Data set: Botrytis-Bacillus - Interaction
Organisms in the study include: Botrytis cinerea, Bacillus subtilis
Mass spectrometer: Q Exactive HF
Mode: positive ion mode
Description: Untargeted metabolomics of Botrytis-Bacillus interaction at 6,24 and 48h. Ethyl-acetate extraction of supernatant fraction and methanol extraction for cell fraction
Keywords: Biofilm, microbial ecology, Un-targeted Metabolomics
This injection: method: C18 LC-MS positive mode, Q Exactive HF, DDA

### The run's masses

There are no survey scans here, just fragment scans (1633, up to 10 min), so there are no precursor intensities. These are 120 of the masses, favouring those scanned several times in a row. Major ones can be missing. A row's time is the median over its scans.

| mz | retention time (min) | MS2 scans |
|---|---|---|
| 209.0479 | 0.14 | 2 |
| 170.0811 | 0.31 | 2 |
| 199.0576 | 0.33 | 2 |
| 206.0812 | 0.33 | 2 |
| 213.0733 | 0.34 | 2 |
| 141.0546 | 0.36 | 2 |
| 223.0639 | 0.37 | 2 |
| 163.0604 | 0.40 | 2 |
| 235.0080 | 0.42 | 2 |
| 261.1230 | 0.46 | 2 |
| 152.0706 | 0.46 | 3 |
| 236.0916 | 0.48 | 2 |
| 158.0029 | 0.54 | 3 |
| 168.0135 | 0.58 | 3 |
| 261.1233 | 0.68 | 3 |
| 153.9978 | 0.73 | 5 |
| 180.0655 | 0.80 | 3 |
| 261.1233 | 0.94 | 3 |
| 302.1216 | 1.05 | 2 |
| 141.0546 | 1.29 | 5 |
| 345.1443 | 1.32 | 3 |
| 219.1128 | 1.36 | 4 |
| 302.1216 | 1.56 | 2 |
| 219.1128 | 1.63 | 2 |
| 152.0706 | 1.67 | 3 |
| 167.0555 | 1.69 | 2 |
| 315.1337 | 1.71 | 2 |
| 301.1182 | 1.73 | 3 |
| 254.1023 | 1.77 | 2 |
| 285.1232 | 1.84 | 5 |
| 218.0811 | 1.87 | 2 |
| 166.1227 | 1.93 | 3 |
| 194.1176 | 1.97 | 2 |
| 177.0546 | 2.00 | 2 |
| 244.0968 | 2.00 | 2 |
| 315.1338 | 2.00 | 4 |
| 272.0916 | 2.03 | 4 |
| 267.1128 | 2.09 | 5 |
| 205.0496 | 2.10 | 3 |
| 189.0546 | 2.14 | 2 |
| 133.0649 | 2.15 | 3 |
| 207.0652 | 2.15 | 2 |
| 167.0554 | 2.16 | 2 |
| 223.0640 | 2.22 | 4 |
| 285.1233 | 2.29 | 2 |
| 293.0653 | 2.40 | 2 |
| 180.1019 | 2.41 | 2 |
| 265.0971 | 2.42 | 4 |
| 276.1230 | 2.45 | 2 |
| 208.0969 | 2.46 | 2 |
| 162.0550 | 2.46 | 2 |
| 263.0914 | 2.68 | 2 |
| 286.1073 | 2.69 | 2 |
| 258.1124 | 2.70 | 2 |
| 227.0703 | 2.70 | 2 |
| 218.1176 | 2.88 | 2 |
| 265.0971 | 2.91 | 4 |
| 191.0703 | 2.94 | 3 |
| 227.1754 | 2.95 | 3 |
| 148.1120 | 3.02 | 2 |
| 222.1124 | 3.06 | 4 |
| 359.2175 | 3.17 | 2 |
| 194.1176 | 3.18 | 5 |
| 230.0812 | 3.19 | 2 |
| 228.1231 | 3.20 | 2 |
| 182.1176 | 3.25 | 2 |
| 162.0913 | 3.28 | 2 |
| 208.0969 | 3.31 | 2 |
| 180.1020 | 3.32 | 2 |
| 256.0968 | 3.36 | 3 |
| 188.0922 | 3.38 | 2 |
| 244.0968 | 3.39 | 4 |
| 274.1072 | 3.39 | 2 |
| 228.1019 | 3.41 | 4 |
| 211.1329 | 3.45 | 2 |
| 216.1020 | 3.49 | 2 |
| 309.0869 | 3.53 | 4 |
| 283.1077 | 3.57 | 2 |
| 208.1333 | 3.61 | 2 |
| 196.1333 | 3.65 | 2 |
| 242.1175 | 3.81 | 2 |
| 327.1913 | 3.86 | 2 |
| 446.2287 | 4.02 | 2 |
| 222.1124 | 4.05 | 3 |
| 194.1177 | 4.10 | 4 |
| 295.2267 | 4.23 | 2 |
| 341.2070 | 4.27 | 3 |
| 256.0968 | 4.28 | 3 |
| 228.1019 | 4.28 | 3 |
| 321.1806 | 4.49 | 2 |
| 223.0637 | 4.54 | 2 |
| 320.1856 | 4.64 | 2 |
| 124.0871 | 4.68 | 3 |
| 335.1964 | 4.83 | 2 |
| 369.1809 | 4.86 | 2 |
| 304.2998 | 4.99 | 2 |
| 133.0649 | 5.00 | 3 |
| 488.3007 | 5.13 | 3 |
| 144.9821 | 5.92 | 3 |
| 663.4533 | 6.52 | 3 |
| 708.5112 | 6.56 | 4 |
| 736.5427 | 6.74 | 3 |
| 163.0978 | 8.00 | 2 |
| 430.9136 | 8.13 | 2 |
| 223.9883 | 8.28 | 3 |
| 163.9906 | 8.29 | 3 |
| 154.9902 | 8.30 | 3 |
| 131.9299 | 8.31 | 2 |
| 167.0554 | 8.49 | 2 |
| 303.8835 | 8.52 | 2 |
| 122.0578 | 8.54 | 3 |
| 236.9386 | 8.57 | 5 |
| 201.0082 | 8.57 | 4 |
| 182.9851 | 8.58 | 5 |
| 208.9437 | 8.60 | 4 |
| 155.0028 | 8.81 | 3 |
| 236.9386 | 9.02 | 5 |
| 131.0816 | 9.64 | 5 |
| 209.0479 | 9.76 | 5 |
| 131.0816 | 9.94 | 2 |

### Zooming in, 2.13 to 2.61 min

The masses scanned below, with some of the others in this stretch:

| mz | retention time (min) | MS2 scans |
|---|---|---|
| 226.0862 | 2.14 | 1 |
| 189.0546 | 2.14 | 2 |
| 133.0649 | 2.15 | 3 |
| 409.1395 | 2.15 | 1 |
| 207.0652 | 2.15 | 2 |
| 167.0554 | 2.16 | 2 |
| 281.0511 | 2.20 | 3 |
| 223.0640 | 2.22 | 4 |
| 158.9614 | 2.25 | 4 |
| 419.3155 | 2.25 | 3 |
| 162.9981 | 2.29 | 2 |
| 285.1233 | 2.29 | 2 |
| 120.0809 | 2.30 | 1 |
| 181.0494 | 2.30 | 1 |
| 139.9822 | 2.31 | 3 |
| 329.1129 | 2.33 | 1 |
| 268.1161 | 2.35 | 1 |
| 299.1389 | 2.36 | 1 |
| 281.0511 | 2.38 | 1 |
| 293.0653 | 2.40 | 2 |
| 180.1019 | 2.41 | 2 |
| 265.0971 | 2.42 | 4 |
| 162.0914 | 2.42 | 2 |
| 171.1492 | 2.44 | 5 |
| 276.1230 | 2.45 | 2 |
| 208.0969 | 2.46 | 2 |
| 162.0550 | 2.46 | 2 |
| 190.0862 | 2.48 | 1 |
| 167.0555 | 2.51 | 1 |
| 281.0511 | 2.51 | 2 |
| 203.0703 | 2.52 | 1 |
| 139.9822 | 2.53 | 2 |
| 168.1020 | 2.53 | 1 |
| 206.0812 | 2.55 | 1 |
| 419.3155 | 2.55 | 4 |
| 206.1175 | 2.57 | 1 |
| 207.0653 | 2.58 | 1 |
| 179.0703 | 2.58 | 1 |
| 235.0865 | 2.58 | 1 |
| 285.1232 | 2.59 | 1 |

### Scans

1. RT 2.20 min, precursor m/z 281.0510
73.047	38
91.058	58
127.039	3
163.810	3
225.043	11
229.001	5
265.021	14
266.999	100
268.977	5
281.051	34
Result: Likely siloxane background ion.

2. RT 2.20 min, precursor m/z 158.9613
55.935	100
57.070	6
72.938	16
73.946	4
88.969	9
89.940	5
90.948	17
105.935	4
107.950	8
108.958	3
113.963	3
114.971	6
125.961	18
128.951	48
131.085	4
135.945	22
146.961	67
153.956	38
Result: Likely salt cluster ion.

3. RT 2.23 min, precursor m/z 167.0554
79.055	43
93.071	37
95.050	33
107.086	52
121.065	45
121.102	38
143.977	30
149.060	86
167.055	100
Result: Likely inorganic or metal-containing ion. This scan alone may not settle the call.

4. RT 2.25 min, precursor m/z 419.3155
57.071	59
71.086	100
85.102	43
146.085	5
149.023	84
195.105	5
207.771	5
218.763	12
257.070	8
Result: Likely formula C26H42O4 ([M+H]+, ion C26H43O4+). Likely class: Benzene and substituted derivatives.
Peak formulas, by exact mass: m/z 57.071 C4H9+; m/z 71.086 C5H11+; m/z 85.102 C6H13+; m/z 149.023 C8H5O3+

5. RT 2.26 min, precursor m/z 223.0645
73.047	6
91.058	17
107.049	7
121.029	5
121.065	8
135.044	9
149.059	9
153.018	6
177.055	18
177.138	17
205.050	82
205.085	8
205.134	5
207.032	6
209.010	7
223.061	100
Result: Fragments with one fitting formula: 121.065 C8H9O+, 107.049 C7H7O+. Formula: undetermined. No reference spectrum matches.

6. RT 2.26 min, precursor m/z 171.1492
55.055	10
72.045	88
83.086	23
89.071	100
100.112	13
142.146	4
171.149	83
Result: Likely formula C9H18N2O ([M+H]+, ion C9H19N2O+).
Chance of each structure for C9H18N2O [M+H]+: 0.28 3-Cyclohexyl-1,1-dimethylurea, CN(C)C(=O)NC1CCCCC1; 0.72 none of these
Peak formulas, by exact mass: m/z 55.055 C4H7+; m/z 72.045 C3H6NO+; m/z 83.086 C6H11+; m/z 89.071 C3H9N2O+; m/z 100.112 C6H14N+; m/z 171.149 C9H19N2O+ precursor

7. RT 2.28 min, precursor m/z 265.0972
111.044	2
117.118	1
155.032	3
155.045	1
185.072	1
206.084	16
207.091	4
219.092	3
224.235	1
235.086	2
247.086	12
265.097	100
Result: Likely Perlolyrine, OCc1ccc(-c2nccc3c2[nH]c2ccccc23)o1 (C16H12N2O2, [M+H]+).
Chance of each structure for C16H12N2O2 [M+H]+: 0.72 Perlolyrine, OCc1ccc(-c2nccc3c2[nH]c2ccccc23)o1; 0.28 none of these
Peak formulas, by exact mass: m/z 111.044 C6H7O2+; m/z 185.072 C11H9N2O+; m/z 206.084 C14H10N2+•; m/z 219.092 C15H11N2+; m/z 235.086 C15H11N2O+; m/z 247.086 C16H11N2O+; m/z 265.097 C16H13N2O2+ precursor

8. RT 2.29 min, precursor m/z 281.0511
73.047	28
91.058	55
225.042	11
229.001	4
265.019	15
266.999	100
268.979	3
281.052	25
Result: Likely siloxane background ion.

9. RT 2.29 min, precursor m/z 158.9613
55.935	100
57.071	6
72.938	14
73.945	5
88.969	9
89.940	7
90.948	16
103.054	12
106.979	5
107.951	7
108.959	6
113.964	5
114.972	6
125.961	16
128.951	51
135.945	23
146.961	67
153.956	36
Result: Likely salt cluster ion.

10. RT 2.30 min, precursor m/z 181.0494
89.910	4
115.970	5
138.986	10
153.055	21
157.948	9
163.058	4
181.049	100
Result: Likely formula C9H8O4 ([M+H]+, ion C9H9O4+).

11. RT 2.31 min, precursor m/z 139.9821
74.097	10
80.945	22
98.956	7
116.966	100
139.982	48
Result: Likely inorganic or metal-containing ion.

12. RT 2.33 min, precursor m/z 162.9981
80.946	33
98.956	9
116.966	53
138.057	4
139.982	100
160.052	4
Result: Likely inorganic or metal-containing ion.

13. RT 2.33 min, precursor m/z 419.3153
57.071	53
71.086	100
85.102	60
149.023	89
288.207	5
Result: Likely formula C26H42O4 ([M+H]+, ion C26H43O4+). Likely class: Benzene and substituted derivatives.
Peak formulas, by exact mass: m/z 57.071 C4H9+; m/z 71.086 C5H11+; m/z 85.102 C6H13+; m/z 149.023 C8H5O3+

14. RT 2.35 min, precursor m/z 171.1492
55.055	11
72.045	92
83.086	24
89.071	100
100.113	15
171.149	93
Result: Likely formula C9H18N2O ([M+H]+, ion C9H19N2O+).
Chance of each structure for C9H18N2O [M+H]+: 0.28 3-Cyclohexyl-1,1-dimethylurea, CN(C)C(=O)NC1CCCCC1; 0.72 none of these
Peak formulas, by exact mass: m/z 55.055 C4H7+; m/z 72.045 C3H6NO+; m/z 83.086 C6H11+; m/z 89.071 C3H9N2O+; m/z 100.113 C6H14N+; m/z 171.149 C9H19N2O+ precursor

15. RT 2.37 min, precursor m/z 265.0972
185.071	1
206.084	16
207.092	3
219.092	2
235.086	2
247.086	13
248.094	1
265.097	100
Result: Likely Perlolyrine, OCc1ccc(-c2nccc3c2[nH]c2ccccc23)o1 (C16H12N2O2, [M+H]+).
Chance of each structure for C16H12N2O2 [M+H]+: 0.73 Perlolyrine, OCc1ccc(-c2nccc3c2[nH]c2ccccc23)o1; 0.27 none of these
Peak formulas, by exact mass: m/z 185.071 C11H9N2O+; m/z 206.084 C14H10N2+•; m/z 207.092 C14H11N2+; m/z 219.092 C15H11N2+; m/z 235.086 C15H11N2O+; m/z 247.086 C16H11N2O+; m/z 265.097 C16H13N2O2+ precursor

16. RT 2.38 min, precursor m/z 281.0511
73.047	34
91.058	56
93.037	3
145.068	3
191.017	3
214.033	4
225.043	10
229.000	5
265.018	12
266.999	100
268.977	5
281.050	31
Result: Likely siloxane background ion.

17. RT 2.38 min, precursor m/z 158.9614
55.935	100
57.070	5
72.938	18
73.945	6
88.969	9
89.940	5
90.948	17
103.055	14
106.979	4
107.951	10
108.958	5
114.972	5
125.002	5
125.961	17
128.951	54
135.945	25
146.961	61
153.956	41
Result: Likely salt cluster ion.

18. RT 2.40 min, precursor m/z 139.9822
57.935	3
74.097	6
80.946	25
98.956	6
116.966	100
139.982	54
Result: Likely inorganic or metal-containing ion.

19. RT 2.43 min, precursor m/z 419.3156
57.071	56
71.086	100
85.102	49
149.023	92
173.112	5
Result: Likely formula C26H42O4 ([M+H]+, ion C26H43O4+). Likely class: Benzene and substituted derivatives.
Peak formulas, by exact mass: m/z 57.071 C4H9+; m/z 71.086 C5H11+; m/z 85.102 C6H13+; m/z 149.023 C8H5O3+

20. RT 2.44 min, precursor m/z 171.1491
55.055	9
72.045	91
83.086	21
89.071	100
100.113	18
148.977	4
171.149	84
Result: Likely formula C9H18N2O ([M+H]+, ion C9H19N2O+).
Chance of each structure for C9H18N2O [M+H]+: 0.28 3-Cyclohexyl-1,1-dimethylurea, CN(C)C(=O)NC1CCCCC1; 0.72 none of these
Peak formulas, by exact mass: m/z 55.055 C4H7+; m/z 72.045 C3H6NO+; m/z 83.086 C6H11+; m/z 89.071 C3H9N2O+; m/z 100.113 C6H14N+; m/z 171.149 C9H19N2O+ precursor

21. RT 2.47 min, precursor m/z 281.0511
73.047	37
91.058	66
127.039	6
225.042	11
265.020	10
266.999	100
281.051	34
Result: Likely siloxane background ion.

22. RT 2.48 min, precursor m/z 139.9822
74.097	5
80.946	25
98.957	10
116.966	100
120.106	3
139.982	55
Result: Likely inorganic or metal-containing ion.

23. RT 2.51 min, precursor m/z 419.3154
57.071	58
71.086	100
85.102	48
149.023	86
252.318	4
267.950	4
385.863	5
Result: Likely formula C26H42O4 ([M+H]+, ion C26H43O4+). Likely class: Benzene and substituted derivatives.
Peak formulas, by exact mass: m/z 57.071 C4H9+; m/z 71.086 C5H11+; m/z 85.102 C6H13+; m/z 149.023 C8H5O3+

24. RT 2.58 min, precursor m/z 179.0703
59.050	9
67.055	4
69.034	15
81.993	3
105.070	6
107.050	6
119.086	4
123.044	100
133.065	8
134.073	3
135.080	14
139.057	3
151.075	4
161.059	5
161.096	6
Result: Likely formula C10H10O3 ([M+H]+, ion C10H11O3+).
Peak formulas, by exact mass: m/z 59.050 C3H7O+; m/z 67.055 C5H7+; m/z 69.034 C4H5O+; m/z 105.070 C8H9+; m/z 107.050 C7H7O+; m/z 123.044 C7H7O2+; m/z 133.065 C9H9O+; m/z 135.080 C9H11O+; m/z 151.075 C9H11O2+; m/z 161.059 C10H9O2+

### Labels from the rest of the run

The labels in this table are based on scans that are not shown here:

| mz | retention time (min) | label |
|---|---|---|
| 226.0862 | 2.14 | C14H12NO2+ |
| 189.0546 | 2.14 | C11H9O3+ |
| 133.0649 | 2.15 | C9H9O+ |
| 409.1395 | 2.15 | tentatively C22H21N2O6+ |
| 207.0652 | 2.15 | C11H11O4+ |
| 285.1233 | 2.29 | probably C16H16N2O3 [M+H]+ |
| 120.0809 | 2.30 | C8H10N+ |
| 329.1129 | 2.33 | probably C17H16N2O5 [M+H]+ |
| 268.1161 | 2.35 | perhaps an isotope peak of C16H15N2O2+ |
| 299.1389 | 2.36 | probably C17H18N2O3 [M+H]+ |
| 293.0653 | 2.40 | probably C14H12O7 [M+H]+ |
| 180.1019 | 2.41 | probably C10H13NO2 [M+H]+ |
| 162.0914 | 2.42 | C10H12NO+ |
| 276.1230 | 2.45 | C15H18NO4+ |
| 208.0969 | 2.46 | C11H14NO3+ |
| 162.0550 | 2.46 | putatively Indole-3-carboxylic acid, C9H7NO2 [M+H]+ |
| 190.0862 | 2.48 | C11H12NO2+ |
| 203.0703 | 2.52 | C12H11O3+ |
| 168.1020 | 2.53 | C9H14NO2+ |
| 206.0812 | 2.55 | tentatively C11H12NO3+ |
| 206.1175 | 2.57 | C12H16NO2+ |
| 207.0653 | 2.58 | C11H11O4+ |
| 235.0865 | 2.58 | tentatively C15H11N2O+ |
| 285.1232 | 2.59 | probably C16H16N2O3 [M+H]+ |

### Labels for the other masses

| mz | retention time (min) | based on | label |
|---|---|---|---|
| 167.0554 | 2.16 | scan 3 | probably an inorganic or metal-containing ion |
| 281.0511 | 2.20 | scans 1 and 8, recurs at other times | probably a siloxane background ion (perhaps background, or a peak's tail) |
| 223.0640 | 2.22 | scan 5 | no label |
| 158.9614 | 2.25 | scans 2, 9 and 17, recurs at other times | probably a salt cluster ion (perhaps background, or a peak's tail) |
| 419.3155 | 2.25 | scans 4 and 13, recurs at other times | probably C26H42O4 [M+H]+ (perhaps background, or a peak's tail) |
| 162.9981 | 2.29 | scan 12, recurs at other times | probably an inorganic or metal-containing ion (perhaps background, or a peak's tail) |
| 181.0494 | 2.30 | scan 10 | probably C9H8O4 [M+H]+ |
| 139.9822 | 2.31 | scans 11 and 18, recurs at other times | probably an inorganic or metal-containing ion (perhaps background, or a peak's tail) |
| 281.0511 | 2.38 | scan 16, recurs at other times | probably a siloxane background ion (perhaps background, or a peak's tail) |
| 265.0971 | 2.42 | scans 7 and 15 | likely Perlolyrine, C16H12N2O2 [M+H]+ |
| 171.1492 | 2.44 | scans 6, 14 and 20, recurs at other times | probably C9H18N2O [M+H]+ (perhaps background, or a peak's tail) |
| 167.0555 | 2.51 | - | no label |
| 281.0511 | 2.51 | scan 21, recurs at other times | probably a siloxane background ion (perhaps background, or a peak's tail) |
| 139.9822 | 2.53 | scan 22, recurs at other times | probably an inorganic or metal-containing ion (perhaps background, or a peak's tail) |
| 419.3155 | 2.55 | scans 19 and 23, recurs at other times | probably C26H42O4 [M+H]+ (perhaps background, or a peak's tail) |
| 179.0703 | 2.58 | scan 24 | probably C10H10O3 [M+H]+ |